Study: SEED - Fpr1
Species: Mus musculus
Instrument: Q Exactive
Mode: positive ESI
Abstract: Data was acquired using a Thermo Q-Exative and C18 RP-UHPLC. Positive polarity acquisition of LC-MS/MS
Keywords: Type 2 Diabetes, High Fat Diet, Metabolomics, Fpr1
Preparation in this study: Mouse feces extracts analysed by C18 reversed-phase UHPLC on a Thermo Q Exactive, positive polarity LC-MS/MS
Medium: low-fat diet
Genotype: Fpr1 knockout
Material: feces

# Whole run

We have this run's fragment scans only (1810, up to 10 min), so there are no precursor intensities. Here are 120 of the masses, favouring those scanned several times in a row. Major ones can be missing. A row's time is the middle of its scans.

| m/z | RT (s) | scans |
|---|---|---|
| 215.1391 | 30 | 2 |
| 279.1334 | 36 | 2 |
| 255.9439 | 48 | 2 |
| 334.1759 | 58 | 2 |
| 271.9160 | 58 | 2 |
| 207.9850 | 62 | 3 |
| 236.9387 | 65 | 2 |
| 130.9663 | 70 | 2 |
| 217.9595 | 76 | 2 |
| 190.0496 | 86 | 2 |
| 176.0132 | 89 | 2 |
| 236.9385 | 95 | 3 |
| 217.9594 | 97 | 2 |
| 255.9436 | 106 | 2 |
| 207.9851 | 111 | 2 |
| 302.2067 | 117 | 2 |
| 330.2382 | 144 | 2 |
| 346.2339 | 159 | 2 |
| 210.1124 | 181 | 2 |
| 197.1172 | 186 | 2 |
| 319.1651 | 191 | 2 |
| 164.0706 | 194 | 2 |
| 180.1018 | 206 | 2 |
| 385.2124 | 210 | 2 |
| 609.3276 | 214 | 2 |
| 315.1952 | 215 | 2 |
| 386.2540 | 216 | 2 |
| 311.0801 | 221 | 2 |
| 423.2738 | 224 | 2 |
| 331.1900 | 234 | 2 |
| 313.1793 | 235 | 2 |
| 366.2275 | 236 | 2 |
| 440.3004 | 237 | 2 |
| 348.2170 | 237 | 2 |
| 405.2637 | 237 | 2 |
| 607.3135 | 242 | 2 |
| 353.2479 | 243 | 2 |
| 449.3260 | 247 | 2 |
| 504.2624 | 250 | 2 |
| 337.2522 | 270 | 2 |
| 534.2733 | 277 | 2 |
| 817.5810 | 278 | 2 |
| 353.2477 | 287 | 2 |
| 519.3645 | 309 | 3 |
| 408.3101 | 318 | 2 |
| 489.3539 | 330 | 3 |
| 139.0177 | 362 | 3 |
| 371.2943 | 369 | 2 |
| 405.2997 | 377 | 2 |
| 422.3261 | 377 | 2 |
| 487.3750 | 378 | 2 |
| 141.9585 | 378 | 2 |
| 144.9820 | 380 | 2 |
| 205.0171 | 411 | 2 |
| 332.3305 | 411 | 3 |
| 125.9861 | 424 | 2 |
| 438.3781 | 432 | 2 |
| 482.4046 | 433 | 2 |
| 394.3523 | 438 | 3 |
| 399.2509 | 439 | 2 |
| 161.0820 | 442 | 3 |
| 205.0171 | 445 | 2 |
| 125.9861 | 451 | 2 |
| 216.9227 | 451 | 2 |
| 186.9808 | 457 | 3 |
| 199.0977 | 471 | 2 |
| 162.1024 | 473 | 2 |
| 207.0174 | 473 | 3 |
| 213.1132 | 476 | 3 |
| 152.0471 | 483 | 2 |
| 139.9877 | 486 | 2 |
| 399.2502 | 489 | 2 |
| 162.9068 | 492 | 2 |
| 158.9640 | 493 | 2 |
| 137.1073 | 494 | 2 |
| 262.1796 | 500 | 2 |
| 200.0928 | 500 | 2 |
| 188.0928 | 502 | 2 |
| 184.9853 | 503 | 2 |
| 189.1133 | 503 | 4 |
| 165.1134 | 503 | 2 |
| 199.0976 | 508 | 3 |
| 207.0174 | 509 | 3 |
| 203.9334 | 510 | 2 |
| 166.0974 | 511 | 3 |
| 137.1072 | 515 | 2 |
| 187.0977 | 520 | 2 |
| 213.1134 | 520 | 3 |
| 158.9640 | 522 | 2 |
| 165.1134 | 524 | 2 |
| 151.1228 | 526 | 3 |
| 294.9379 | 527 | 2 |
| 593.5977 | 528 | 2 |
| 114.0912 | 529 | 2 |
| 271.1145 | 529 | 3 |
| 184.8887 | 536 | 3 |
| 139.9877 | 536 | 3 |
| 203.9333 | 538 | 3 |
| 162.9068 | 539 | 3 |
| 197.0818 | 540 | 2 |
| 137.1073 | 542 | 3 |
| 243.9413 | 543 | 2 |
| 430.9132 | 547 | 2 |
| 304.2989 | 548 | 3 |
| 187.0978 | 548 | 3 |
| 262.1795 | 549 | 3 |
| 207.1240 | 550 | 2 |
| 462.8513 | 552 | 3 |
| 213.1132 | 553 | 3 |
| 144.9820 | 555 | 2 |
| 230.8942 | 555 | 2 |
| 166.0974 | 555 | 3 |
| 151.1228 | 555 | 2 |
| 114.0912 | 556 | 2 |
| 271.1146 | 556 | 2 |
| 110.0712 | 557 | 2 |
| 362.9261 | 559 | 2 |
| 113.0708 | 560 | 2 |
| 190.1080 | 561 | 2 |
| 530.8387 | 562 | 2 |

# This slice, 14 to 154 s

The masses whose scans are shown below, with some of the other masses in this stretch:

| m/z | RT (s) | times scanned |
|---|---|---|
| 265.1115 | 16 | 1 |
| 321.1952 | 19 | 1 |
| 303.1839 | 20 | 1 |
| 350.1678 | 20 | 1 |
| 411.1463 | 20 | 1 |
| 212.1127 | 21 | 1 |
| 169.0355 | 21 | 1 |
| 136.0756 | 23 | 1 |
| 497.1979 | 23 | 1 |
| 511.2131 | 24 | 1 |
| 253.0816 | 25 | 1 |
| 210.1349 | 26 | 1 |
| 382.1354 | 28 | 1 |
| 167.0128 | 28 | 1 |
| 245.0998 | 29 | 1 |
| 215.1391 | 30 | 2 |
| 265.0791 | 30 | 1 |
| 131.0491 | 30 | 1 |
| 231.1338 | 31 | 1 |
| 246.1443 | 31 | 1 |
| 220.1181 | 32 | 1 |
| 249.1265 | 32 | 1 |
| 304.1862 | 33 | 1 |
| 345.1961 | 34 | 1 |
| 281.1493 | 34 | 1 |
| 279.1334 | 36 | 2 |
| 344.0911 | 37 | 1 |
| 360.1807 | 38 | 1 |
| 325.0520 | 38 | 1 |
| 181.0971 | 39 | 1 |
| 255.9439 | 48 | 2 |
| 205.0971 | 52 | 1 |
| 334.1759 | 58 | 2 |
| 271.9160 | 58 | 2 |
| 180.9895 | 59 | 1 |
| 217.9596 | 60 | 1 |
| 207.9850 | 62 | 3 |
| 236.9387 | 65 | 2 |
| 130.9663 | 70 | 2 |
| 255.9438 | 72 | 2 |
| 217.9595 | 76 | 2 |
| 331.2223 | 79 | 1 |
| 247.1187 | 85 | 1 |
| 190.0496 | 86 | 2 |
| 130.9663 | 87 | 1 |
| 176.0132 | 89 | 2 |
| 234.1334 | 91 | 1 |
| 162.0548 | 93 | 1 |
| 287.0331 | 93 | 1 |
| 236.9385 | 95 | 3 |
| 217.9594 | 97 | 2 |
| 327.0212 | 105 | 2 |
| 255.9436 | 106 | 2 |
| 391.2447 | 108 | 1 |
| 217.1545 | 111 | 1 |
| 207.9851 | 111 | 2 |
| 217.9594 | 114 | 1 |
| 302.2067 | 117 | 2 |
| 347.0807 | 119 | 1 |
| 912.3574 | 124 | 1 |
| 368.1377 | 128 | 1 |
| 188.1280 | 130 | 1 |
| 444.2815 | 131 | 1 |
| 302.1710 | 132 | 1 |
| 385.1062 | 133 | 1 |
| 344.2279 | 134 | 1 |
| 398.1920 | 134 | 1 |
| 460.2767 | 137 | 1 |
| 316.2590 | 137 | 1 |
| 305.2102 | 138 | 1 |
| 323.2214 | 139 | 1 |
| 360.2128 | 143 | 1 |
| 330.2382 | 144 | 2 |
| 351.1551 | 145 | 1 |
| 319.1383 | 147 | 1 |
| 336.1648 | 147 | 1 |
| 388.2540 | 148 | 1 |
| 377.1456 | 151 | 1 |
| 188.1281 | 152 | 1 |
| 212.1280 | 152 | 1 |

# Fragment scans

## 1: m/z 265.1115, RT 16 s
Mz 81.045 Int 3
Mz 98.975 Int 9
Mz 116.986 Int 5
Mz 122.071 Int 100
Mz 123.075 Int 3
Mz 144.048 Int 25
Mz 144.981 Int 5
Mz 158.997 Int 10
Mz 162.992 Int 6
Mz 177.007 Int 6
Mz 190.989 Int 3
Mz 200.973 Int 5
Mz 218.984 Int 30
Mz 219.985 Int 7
Ion formula C12H17N4OS+; adduct and structure open. Confidence 1.00. Class: Diazines.
Peak formulas, by exact mass: m/z 122.071 C6H8N3+; m/z 144.048 C6H10NOS+

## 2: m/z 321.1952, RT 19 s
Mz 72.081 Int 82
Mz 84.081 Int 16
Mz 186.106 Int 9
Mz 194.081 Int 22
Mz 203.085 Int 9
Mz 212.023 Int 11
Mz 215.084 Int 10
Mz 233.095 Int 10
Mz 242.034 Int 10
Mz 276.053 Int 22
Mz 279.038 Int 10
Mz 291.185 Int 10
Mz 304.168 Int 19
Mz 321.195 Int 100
Neutral losses: NH3 to 304.168, CH2O to 291.185. Ranked ion formulas (unconfirmed): C21H25N2O+ 0.70. Top candidate: [M+H]+ of C21H24N2O. Under C21H25N2O+: peaks explained: 291.185 C20H23N2+, 233.095 C17H13O+, 203.085 C16H11+, 84.081 C5H10N+, 72.081 C4H10N+.

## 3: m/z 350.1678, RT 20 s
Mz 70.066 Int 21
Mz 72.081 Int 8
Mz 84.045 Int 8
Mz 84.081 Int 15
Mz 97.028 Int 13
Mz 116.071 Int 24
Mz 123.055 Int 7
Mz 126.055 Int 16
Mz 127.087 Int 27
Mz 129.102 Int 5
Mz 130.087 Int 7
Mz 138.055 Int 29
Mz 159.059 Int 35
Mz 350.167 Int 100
Tentative composition C15H25N3NaO5+. Another ion of the same compound would help confirm this. Confidence 0.68.
Peak formulas, by exact mass: m/z 70.066 C4H8N+; m/z 72.081 C4H10N+; m/z 84.045 C4H6NO+; m/z 84.081 C5H10N+; m/z 97.028 C5H5O2+; m/z 116.071 C5H10NO2+; m/z 123.055 C6H7N2O+; m/z 126.055 C6H8NO2+; m/z 127.087 C6H11N2O+; m/z 129.102 C6H13N2O+; m/z 130.087 C6H12NO2+; m/z 138.055 C7H8NO2+; m/z 350.167 C15H25N3NaO5+ (precursor)

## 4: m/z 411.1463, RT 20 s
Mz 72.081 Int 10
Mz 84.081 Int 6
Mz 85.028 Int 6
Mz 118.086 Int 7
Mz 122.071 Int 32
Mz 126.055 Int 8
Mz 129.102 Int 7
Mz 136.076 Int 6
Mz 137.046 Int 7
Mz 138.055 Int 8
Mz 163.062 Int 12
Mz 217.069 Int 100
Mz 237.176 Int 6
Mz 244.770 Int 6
[2M+Na]+ of C7H14O6; probably Methyl beta-galactoside, COC1OC(CO)C(O)C(O)C1O or a near isomer. Another ion of the same compound would help confirm this. Confidence 0.71.
Peak formulas, by exact mass: m/z 85.028 C4H5O2+; m/z 217.069 C7H14NaO6+

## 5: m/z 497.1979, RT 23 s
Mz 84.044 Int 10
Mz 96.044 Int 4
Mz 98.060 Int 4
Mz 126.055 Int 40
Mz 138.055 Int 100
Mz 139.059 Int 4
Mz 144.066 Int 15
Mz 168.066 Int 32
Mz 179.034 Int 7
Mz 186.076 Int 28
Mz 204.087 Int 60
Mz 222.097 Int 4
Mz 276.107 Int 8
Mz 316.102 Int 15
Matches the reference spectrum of (NAG)(NAM)-None. Formula C19H32N2O13, ion [M+H]+, structure CC(=O)NC1C(OC2C(CO)OC(O)C(NC(C)=O)C2OC(C)C(=O)O)OC(CO)C(O)C1O.
Peak formulas, by exact mass: m/z 84.044 C4H6NO+; m/z 98.060 C5H8NO+; m/z 126.055 C6H8NO2+; m/z 138.055 C7H8NO2+; m/z 144.066 C6H10NO3+; m/z 168.066 C8H10NO3+; m/z 186.076 C8H12NO4+; m/z 204.087 C8H14NO5+ HexNAc oxonium; m/z 276.107 C11H18NO7+ from *C1C(CO)OC(O)C(NC(C)=O)C1OC(C)C(=O)O

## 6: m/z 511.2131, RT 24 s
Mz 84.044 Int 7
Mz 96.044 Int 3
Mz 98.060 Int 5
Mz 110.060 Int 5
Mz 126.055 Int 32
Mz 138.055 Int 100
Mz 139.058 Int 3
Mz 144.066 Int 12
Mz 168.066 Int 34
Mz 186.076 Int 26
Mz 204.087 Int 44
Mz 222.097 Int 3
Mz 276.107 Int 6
Ion formula C20H35N2O13+; adduct and structure open. Confidence 1.00.
Peak formulas, by exact mass: m/z 84.044 C4H6NO+; m/z 98.060 C5H8NO+; m/z 110.060 C6H8NO+; m/z 126.055 C6H8NO2+; m/z 138.055 C7H8NO2+; m/z 144.066 C6H10NO3+; m/z 168.066 C8H10NO3+; m/z 186.076 C8H12NO4+; m/z 204.087 C8H14NO5+; m/z 276.107 C11H18NO7+

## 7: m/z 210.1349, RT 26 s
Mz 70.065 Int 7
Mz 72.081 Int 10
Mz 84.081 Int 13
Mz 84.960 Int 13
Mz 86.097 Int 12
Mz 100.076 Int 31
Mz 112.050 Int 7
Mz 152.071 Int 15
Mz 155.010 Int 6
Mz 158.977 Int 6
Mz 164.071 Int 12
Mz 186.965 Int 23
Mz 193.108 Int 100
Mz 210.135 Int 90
Ion C9H16N5O+, likely [M+H]+ of C9H15N5O; structure open. Confidence 0.92.
Chance of each structure for C9H15N5O [M+H]+: minoxidil, N=c1nc(N2CCCCC2)cc(N)n1O (22%); other (78%)
Peak formulas, by exact mass: m/z 70.065 C4H8N+; m/z 72.081 C4H10N+; m/z 84.081 C5H10N+; m/z 86.097 C5H12N+; m/z 100.076 C5H10NO+; m/z 112.050 C4H6N3O+; m/z 193.108 C9H13N4O+; m/z 210.135 C9H16N5O+ (precursor)

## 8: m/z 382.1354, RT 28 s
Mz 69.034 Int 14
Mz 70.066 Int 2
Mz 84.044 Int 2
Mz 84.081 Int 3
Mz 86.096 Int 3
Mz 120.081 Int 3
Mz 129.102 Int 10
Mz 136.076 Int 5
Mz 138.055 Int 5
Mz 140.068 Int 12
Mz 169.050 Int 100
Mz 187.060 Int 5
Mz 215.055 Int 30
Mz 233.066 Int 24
Ranked ion formulas (unconfirmed): C15H20N5O7+ 0.52. Top candidate: [M+H]+ of C15H19N5O7. Under C15H20N5O7+: fragment formulas: 233.066 C9H13O7+, 215.055 C9H11O6+, 187.060 C8H11O5+, 169.050 C8H9O4+, 138.055 C7H8NO2+, 136.076 C8H10NO+, 129.102 C6H13N2O+, 69.034 C4H5O+.

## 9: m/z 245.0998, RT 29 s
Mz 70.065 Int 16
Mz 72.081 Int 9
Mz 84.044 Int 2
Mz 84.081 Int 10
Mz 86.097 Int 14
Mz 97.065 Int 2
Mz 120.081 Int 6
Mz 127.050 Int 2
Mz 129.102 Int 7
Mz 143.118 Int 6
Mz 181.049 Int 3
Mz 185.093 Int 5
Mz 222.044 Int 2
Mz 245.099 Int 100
Small ions: 129.102 C6H13N2O+, 127.050 C5H7N2O2+, 120.081 C8H10N+, 86.097 C5H12N+, 84.081 C5H10N+, 84.044 C4H6NO+, 72.081 C4H10N+, 70.065 C4H8N+. Possible markers: 120.081 (phenylalanine immonium), 86.097 (leucine or isoleucine immonium), 84.081 (lysine or pipecolate immonium).

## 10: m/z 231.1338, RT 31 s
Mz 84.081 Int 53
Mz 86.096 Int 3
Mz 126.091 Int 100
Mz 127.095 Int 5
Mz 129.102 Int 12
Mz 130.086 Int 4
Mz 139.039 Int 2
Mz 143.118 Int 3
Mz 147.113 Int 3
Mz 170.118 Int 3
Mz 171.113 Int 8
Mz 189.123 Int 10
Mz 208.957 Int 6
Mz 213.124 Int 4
Ion formula C10H19N2O4+; adduct and structure open. Confidence 1.00. Class: Carboxylic acids and derivatives.
Peak formulas, by exact mass: m/z 84.081 C5H10N+; m/z 126.091 C7H12NO+; m/z 129.102 C6H13N2O+; m/z 130.086 C6H12NO2+; m/z 171.113 C8H15N2O2+; m/z 189.123 C8H17N2O3+

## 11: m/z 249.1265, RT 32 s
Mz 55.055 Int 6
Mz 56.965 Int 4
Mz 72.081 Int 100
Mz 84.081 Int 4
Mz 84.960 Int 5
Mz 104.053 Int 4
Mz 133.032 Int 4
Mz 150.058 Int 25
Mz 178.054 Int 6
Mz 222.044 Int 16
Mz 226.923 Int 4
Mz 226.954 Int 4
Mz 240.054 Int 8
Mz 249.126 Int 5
C10H20N2O3S, [M+H]+: CSCCC(NC(=O)C(N)C(C)C)C(=O)O or an isomer (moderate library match). Class: Organic acids and derivatives > Carboxylic acids and derivatives.
Peak formulas, by exact mass: m/z 55.055 C4H7+; m/z 72.081 C4H10N+; m/z 84.081 C5H10N+; m/z 104.053 C4H10NS+; m/z 133.032 C5H9O2S+; m/z 150.058 C5H12NO2S+; m/z 249.126 C10H21N2O3S+ (precursor)

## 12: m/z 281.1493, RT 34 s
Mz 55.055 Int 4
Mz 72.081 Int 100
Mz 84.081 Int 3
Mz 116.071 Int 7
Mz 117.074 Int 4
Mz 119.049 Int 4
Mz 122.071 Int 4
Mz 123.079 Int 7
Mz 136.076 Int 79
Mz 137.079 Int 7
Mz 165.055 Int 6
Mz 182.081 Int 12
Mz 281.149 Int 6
Tentative: Val-Tyr (C14H20N2O4, [M+H]+), CC(C)C(N)C(=O)NC(Cc1ccc(O)cc1)C(=O)O, or a close isomer. Alternative with the same formula: Tyrosyl-Valine (CC(C)C(NC(=O)C(N)Cc1ccc(O)cc1)C(=O)O).
Peak formulas, by exact mass: m/z 55.055 C4H7+; m/z 72.081 C4H10N+; m/z 119.049 C8H7O+; m/z 136.076 C8H10NO+; m/z 165.055 C9H9O3+; m/z 182.081 C9H12NO3+; m/z 281.149 C14H21N2O4+ (precursor)

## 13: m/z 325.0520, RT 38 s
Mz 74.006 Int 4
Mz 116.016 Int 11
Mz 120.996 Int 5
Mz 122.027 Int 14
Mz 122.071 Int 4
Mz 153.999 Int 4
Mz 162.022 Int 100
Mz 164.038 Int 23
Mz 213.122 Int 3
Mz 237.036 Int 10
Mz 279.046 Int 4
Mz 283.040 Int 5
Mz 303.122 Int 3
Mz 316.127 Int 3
Level 2: N,N'-Diacetyl-L-cystine | C10H16N2O6S2 | [M+H]+ | CC(=O)NC(CSSCC(NC(C)=O)C(=O)O)C(=O)O Isomers are not excluded. Compound class: Carboxylic acids and derivatives.
Peak formulas, by exact mass: m/z 74.006 C2H4NS+; m/z 116.016 C4H6NOS+; m/z 120.996 C3H5O3S+; m/z 122.027 C3H8NO2S+; m/z 162.022 C5H8NO3S+ from *SCC(NC(C)=O)C(=O)O; m/z 164.038 C5H10NO3S+ from *SCC(NC(C)=O)C(=O)O; m/z 237.036 C7H13N2O3S2+

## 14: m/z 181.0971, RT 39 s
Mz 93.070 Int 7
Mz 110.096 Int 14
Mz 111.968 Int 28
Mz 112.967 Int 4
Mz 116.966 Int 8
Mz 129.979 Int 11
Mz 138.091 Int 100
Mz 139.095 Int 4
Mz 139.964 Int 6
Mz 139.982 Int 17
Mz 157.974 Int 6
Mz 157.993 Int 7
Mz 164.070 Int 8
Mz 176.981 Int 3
Ion formula C9H13N2O2+; adduct and structure open. Confidence 0.98.
Peak formulas, by exact mass: m/z 93.070 C7H9+; m/z 110.096 C7H12N+; m/z 138.091 C8H12NO+; m/z 164.070 C9H10NO2+

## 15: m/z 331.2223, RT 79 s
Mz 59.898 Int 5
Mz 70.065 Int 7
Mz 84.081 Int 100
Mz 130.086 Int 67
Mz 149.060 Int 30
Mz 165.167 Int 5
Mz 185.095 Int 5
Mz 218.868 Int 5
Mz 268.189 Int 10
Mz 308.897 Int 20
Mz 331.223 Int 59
Ion C16H31N2O5+, likely [M+H]+ of C16H30N2O5; structure open. Confidence 0.94. Class: Carboxylic acids and derivatives.
Chance of each structure for C16H30N2O5 [M+H]+: NC(CCCCNC(=O)CCCCCCCCC(=O)O)C(=O)O (in silico) (12%); NCCCCC(NC(=O)CCCCCCCCC(=O)O)C(=O)O (in silico) (7%); other (81%)
Peak formulas, by exact mass: m/z 70.065 C4H8N+; m/z 84.081 C5H10N+; m/z 130.086 C6H12NO2+; m/z 149.060 C9H9O2+; m/z 185.095 C13H13O+; m/z 331.223 C16H31N2O5+ (precursor)

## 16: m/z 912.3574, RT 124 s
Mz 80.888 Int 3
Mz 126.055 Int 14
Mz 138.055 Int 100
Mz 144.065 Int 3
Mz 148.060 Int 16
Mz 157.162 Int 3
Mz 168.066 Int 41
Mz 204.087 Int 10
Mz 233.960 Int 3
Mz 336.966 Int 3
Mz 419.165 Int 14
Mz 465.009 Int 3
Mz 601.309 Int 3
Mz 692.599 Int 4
Small ions: 168.066 C8H10NO3+, 148.060 C5H10NO4+, 138.055 C7H8NO2+, 126.055 C6H8NO2+.

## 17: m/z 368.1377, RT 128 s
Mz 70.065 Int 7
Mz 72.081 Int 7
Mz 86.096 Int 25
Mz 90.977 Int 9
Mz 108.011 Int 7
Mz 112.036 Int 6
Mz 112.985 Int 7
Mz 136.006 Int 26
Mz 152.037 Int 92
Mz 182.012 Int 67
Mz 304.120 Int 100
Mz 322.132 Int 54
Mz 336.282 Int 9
Ion C14H26NO8S+, likely [M+H]+ of C14H25NO8S; structure open. Confidence 0.94.
Chance of each structure for C14H25NO8S [M+H]+: O=C(O)CCCCCCCC(=O)CC(NCCS(=O)(=O)O)C(=O)O (in silico) (16%); other (84%)
Peak formulas, by exact mass: m/z 70.065 C4H8N+; m/z 72.081 C4H10N+; m/z 86.096 C5H12N+; m/z 108.011 C2H6NO2S+; m/z 136.006 C3H6NO3S+; m/z 152.037 C4H10NO3S+; m/z 182.012 C4H8NO5S+; m/z 304.120 C13H22NO5S+; m/z 322.132 C13H24NO6S+

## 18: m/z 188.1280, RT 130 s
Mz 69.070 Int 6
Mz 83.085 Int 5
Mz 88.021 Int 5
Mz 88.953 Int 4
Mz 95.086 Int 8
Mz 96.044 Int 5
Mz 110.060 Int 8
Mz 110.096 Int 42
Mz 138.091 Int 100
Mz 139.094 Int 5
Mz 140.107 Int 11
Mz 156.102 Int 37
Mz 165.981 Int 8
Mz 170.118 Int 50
Ion C9H18NO3+, likely [M+H]+ of C9H17NO3; structure open. Confidence 0.99.
Peak formulas, by exact mass: m/z 69.070 C5H9+; m/z 83.085 C6H11+; m/z 95.086 C7H11+; m/z 96.044 C5H6NO+; m/z 110.060 C6H8NO+; m/z 110.096 C7H12N+; m/z 138.091 C8H12NO+; m/z 140.107 C8H14NO+; m/z 156.102 C8H14NO2+; m/z 170.118 C9H16NO2+

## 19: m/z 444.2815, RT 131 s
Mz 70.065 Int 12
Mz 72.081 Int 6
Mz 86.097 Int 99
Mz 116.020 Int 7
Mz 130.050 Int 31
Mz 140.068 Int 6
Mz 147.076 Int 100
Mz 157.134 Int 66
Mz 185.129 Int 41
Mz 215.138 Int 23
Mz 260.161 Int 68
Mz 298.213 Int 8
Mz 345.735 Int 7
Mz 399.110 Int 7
Ion C20H38N5O6+, likely [M+H]+ of C20H37N5O6; structure open. Confidence 0.98.
Peak formulas, by exact mass: m/z 70.065 C4H8N+; m/z 72.081 C4H10N+; m/z 86.097 C5H12N+; m/z 130.050 C5H8NO3+; m/z 147.076 C5H11N2O3+; m/z 157.134 C8H17N2O+; m/z 185.129 C9H17N2O2+; m/z 215.138 C10H19N2O3+; m/z 260.161 C11H22N3O4+; m/z 298.213 C15H28N3O3+

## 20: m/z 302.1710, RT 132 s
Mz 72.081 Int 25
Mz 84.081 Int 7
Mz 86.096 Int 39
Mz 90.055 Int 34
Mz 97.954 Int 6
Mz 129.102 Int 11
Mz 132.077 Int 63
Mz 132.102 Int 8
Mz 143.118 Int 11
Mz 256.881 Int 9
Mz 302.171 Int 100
Tentative composition C13H24N3O5+. The call may need more than this one scan. Confidence 0.72.
Chance of each structure for C13H23N3O5 [M+H]+: Pro-Val-Ser, CC(C)C(NC(=O)C1CCCN1)C(=O)NC(CO)C(=O)O (28%); other (72%)
Peak formulas, by exact mass: m/z 72.081 C4H10N+; m/z 84.081 C5H10N+; m/z 86.096 C5H12N+; m/z 90.055 C3H8NO2+; m/z 129.102 C6H13N2O+; m/z 132.077 C4H10N3O2+; m/z 132.102 C6H14NO2+; m/z 143.118 C7H15N2O+; m/z 302.171 C13H24N3O5+ (precursor)

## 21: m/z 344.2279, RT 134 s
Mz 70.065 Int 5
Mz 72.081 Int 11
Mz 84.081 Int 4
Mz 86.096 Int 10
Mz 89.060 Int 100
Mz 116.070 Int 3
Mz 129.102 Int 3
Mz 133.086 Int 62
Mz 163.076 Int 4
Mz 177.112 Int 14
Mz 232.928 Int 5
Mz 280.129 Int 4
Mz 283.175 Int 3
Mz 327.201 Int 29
[M+NH4]+ of C14H30O8: heptaethylene glycol, OCCOCCOCCOCCOCCOCCOCCO. Confidence 0.93.
Chance of each structure for C14H30O8 [M+NH4]+: heptaethylene glycol, OCCOCCOCCOCCOCCOCCOCCO (93%); other (7%)
Peak formulas, by exact mass: m/z 89.060 C4H9O2+ from *CCOCCO; m/z 133.086 C6H13O3+ from *CCOCCOCCO; m/z 163.076 C10H11O2+; m/z 177.112 C8H17O4+ from *CCOCCOCCOCCO; m/z 327.201 C14H31O8+

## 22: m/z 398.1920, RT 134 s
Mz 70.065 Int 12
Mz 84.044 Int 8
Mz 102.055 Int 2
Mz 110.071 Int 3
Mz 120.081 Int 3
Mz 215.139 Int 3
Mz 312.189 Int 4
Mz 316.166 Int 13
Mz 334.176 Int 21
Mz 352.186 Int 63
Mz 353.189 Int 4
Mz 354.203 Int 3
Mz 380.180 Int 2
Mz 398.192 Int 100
Tentative composition C18H28N3O7+. Confidence 0.64.
Peak formulas, by exact mass: m/z 70.065 C4H8N+; m/z 84.044 C4H6NO+; m/z 110.071 C5H8N3+; m/z 120.081 C8H10N+; m/z 215.139 C10H19N2O3+; m/z 316.166 C17H22N3O3+; m/z 334.176 C17H24N3O4+; m/z 352.186 C17H26N3O5+; m/z 354.203 C17H28N3O5+; m/z 398.192 C18H28N3O7+ (precursor)

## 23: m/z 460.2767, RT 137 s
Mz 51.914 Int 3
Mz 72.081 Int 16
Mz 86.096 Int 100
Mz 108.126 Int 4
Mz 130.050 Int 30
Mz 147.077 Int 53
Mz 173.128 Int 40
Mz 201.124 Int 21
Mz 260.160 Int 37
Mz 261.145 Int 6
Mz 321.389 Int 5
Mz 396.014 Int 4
Ion C20H38N5O7+, likely [M+H]+ of C20H37N5O7; structure open. Confidence 0.98.
Peak formulas, by exact mass: m/z 72.081 C4H10N+; m/z 86.096 C5H12N+; m/z 130.050 C5H8NO3+; m/z 147.077 C5H11N2O3+; m/z 173.128 C8H17N2O2+; m/z 201.124 C9H17N2O3+; m/z 260.160 C11H22N3O4+; m/z 261.145 C11H21N2O5+

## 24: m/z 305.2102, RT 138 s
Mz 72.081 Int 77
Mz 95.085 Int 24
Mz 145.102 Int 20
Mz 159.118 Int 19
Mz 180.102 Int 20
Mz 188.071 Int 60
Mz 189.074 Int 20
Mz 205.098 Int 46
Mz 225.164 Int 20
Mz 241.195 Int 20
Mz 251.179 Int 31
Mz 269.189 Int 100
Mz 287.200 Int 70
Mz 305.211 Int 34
Tentative composition C19H29O3+. Confidence 0.84.
Chance of each structure for C19H28O3 [M+H]+: 11-Ketoandrosterone, CC12CC(=O)C3C(CCC4CC(O)CCC43C)C1CCC2=O (25%); 3-Hydroxyandrostane-6,17-dione, CC12CCC3C(CC(=O)C4CC(O)CCC43C)C1CCC2=O (6%); CC12CCC34OCC35CCC(O)CC5CCC4C1CCC2=O (6%); other (63%)
Peak formulas, by exact mass: m/z 95.085 C7H11+; m/z 145.102 C11H13+; m/z 159.118 C12H15+; m/z 225.164 C17H21+; m/z 241.195 C18H25+; m/z 251.179 C19H23+; m/z 269.189 C19H25O+; m/z 287.200 C19H27O2+; m/z 305.211 C19H29O3+ (precursor)

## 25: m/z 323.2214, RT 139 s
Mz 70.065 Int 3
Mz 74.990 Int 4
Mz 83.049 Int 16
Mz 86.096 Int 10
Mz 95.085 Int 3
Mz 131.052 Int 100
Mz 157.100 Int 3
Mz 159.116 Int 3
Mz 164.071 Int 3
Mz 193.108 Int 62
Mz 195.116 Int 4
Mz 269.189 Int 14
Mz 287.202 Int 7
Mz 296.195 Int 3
Neutral losses: 3 H2O to 269.189. Small ions: 86.096 C5H12N+, 83.049 C5H7O+.

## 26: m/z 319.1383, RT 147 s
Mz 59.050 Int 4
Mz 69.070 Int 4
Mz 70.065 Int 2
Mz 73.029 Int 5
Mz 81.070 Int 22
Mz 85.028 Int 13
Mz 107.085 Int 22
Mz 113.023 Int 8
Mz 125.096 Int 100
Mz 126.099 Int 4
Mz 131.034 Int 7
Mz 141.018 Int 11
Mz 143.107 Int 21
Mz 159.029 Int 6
Ion formula C14H23O8+; adduct and structure open. Confidence 0.99.
Peak formulas, by exact mass: m/z 59.050 C3H7O+; m/z 73.029 C3H5O2+; m/z 81.070 C6H9+; m/z 85.028 C4H5O2+; m/z 107.085 C8H11+; m/z 113.023 C5H5O3+; m/z 125.096 C8H13O+; m/z 131.034 C5H7O4+; m/z 141.018 C6H5O4+; m/z 143.107 C8H15O2+; m/z 159.029 C6H7O5+

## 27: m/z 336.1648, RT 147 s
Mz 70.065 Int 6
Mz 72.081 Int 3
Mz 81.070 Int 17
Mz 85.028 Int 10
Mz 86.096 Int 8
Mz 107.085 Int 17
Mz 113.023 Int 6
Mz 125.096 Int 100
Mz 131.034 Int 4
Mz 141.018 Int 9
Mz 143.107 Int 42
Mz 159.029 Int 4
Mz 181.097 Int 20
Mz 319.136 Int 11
Ion C14H26NO8+, likely [M+NH4]+ of C14H22O8; structure open. Confidence 0.97.
Peak formulas, by exact mass: m/z 81.070 C6H9+; m/z 85.028 C4H5O2+; m/z 107.085 C8H11+; m/z 113.023 C5H5O3+; m/z 125.096 C8H13O+; m/z 131.034 C5H7O4+; m/z 141.018 C6H5O4+; m/z 143.107 C8H15O2+

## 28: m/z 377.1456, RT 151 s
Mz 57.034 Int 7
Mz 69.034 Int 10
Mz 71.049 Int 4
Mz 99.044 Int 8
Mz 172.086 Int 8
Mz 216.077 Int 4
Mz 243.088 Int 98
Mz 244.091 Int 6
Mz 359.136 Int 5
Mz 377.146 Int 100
Neutral formula C17H20N4O6 ([M+H]+); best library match Riboflavin, SMILES Cc1cc2nc3c(O)nc(=O)nc-3n(CC(O)C(O)C(O)CO)c2cc1C. Stereochemistry is not determined.
Peak formulas, by exact mass: m/z 57.034 C3H5O+; m/z 69.034 C4H5O+; m/z 71.049 C4H7O+; m/z 99.044 C5H7O2+; m/z 172.086 C10H10N3+; m/z 216.077 C11H10N3O2+; m/z 243.088 C12H11N4O2+ from *n1c2nc(=O)nc(O)c-2nc2cc(C)c(C)cc21; m/z 359.136 C17H19N4O5+; m/z 377.146 C17H21N4O6+ (precursor)

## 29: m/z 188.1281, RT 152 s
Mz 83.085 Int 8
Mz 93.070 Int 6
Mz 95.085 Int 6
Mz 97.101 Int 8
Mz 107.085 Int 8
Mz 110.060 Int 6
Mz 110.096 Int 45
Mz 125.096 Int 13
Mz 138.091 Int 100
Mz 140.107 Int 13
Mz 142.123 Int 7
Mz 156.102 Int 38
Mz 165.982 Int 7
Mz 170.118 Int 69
Ion C9H18NO3+, likely [M+H]+ of C9H17NO3; structure open. Confidence 0.96.
Peak formulas, by exact mass: m/z 83.085 C6H11+; m/z 93.070 C7H9+; m/z 95.085 C7H11+; m/z 97.101 C7H13+; m/z 107.085 C8H11+; m/z 110.060 C6H8NO+; m/z 110.096 C7H12N+; m/z 125.096 C8H13O+; m/z 138.091 C8H12NO+; m/z 140.107 C8H14NO+; m/z 142.123 C8H16NO+; m/z 156.102 C8H14NO2+; m/z 170.118 C9H16NO2+

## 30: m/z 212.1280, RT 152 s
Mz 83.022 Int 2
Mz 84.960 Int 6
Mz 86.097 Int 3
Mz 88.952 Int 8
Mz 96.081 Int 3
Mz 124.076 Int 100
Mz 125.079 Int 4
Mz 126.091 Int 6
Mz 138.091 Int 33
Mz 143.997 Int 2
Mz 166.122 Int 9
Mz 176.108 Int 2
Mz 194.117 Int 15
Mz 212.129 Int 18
Ion formula C11H18NO3+; adduct and structure open. Confidence 1.00.
Peak formulas, by exact mass: m/z 124.076 C7H10NO+; m/z 126.091 C7H12NO+; m/z 138.091 C8H12NO+; m/z 166.122 C10H16NO+; m/z 194.117 C11H16NO2+; m/z 212.129 C11H18NO3+ (precursor)

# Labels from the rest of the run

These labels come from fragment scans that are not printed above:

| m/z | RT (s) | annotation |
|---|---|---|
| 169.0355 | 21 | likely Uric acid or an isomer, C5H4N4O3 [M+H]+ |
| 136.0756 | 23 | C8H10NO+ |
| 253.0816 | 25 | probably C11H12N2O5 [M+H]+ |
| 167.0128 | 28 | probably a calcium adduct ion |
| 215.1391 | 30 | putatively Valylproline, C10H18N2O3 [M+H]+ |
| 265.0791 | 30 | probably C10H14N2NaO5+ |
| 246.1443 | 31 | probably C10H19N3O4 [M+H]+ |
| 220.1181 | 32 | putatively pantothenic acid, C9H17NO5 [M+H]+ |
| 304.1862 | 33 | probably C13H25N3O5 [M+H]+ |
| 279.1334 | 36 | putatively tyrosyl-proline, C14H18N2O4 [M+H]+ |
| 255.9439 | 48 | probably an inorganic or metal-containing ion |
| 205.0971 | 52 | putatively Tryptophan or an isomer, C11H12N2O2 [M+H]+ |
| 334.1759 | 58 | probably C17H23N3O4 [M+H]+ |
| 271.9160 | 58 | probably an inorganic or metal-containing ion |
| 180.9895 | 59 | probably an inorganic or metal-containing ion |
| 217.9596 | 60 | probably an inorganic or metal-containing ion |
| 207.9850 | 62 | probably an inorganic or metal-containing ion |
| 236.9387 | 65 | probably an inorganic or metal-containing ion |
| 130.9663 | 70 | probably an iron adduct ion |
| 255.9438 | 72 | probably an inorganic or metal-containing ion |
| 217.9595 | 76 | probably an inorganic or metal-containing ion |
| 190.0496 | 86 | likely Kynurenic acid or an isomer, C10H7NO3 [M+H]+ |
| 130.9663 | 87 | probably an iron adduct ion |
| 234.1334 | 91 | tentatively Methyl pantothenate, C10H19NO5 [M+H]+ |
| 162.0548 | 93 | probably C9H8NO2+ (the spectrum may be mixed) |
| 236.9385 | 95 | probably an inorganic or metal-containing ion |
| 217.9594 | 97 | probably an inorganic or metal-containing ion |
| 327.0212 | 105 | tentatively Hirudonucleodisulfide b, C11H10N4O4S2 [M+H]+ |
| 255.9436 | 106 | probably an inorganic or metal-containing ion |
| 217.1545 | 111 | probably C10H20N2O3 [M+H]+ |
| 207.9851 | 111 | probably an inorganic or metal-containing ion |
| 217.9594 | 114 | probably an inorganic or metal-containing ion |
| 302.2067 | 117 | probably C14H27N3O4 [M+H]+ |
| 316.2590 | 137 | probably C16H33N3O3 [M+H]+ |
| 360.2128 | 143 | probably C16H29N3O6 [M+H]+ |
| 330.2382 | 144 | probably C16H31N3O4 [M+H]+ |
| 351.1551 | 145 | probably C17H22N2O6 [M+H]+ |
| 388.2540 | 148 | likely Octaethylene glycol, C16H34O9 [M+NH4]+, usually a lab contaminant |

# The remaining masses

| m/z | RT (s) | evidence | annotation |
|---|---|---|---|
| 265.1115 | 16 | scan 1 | C12H17N4OS+ |
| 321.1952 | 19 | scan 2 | unknown |
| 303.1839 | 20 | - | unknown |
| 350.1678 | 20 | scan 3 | tentatively C15H25N3NaO5+ |
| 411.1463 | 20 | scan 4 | likely Methyl beta-galactoside or an isomer, C7H14O6 [2M+Na]+ |
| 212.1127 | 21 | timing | probably [M+NH4]+ of the molecule that gives 411.1463 (likely Methyl beta-galactoside or an isomer) |
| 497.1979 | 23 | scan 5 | putatively (NAG)(NAM)-None, C19H32N2O13 [M+H]+ |
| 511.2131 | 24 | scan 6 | C20H35N2O13+ |
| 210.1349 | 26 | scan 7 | probably C9H15N5O [M+H]+ |
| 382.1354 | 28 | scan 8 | unknown |
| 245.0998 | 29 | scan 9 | unknown |
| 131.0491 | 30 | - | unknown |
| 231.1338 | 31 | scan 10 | C10H19N2O4+ |
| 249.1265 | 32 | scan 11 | tentatively CSCCC(NC(=O)C(N)C(C)C)C(=O)O or an isomer, C10H20N2O3S [M+H]+ |
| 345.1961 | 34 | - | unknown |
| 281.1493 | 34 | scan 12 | tentatively Val-Tyr or an isomer, C14H20N2O4 [M+H]+ |
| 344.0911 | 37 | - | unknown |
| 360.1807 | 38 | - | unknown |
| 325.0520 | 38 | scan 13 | putatively N,N'-Diacetyl-L-cystine, C10H16N2O6S2 [M+H]+ |
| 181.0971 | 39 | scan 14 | C9H13N2O2+ |
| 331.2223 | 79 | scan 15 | probably C16H30N2O5 [M+H]+ |
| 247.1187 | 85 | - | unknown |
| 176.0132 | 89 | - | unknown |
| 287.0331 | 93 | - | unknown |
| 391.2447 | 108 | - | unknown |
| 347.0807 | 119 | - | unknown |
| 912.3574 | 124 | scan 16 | unknown |
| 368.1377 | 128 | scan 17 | probably C14H25NO8S [M+H]+ |
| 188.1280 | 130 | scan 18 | probably C9H17NO3 [M+H]+ |
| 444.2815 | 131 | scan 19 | probably C20H37N5O6 [M+H]+ |
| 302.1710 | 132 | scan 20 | tentatively C13H24N3O5+ |
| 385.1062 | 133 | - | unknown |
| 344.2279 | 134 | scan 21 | heptaethylene glycol, C14H30O8 [M+NH4]+, usually a lab contaminant |
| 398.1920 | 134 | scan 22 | tentatively C18H28N3O7+ |
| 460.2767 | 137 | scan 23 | probably C20H37N5O7 [M+H]+ |
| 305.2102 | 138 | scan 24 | tentatively C19H29O3+ |
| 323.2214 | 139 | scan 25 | unknown |
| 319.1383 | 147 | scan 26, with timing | probably [M+H]+ of the molecule that gives 336.1648 (C14H22O8) |
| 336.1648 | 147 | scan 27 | probably C14H22O8 [M+NH4]+ |
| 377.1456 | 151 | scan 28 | putatively Riboflavin, C17H20N4O6 [M+H]+ |
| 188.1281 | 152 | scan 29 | probably C9H17NO3 [M+H]+ |
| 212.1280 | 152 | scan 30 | C11H18NO3+ |

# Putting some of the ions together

- At 20 s, 2 masses probably come from one molecule, likely Methyl beta-galactoside or an isomer (C7H14O6): 411.1463 [2M+Na]+ and 212.1127 [M+NH4]+.
- At 147 s, 2 masses probably come from one molecule, C14H22O8: 336.1648 [M+NH4]+ and 319.1383 [M+H]+.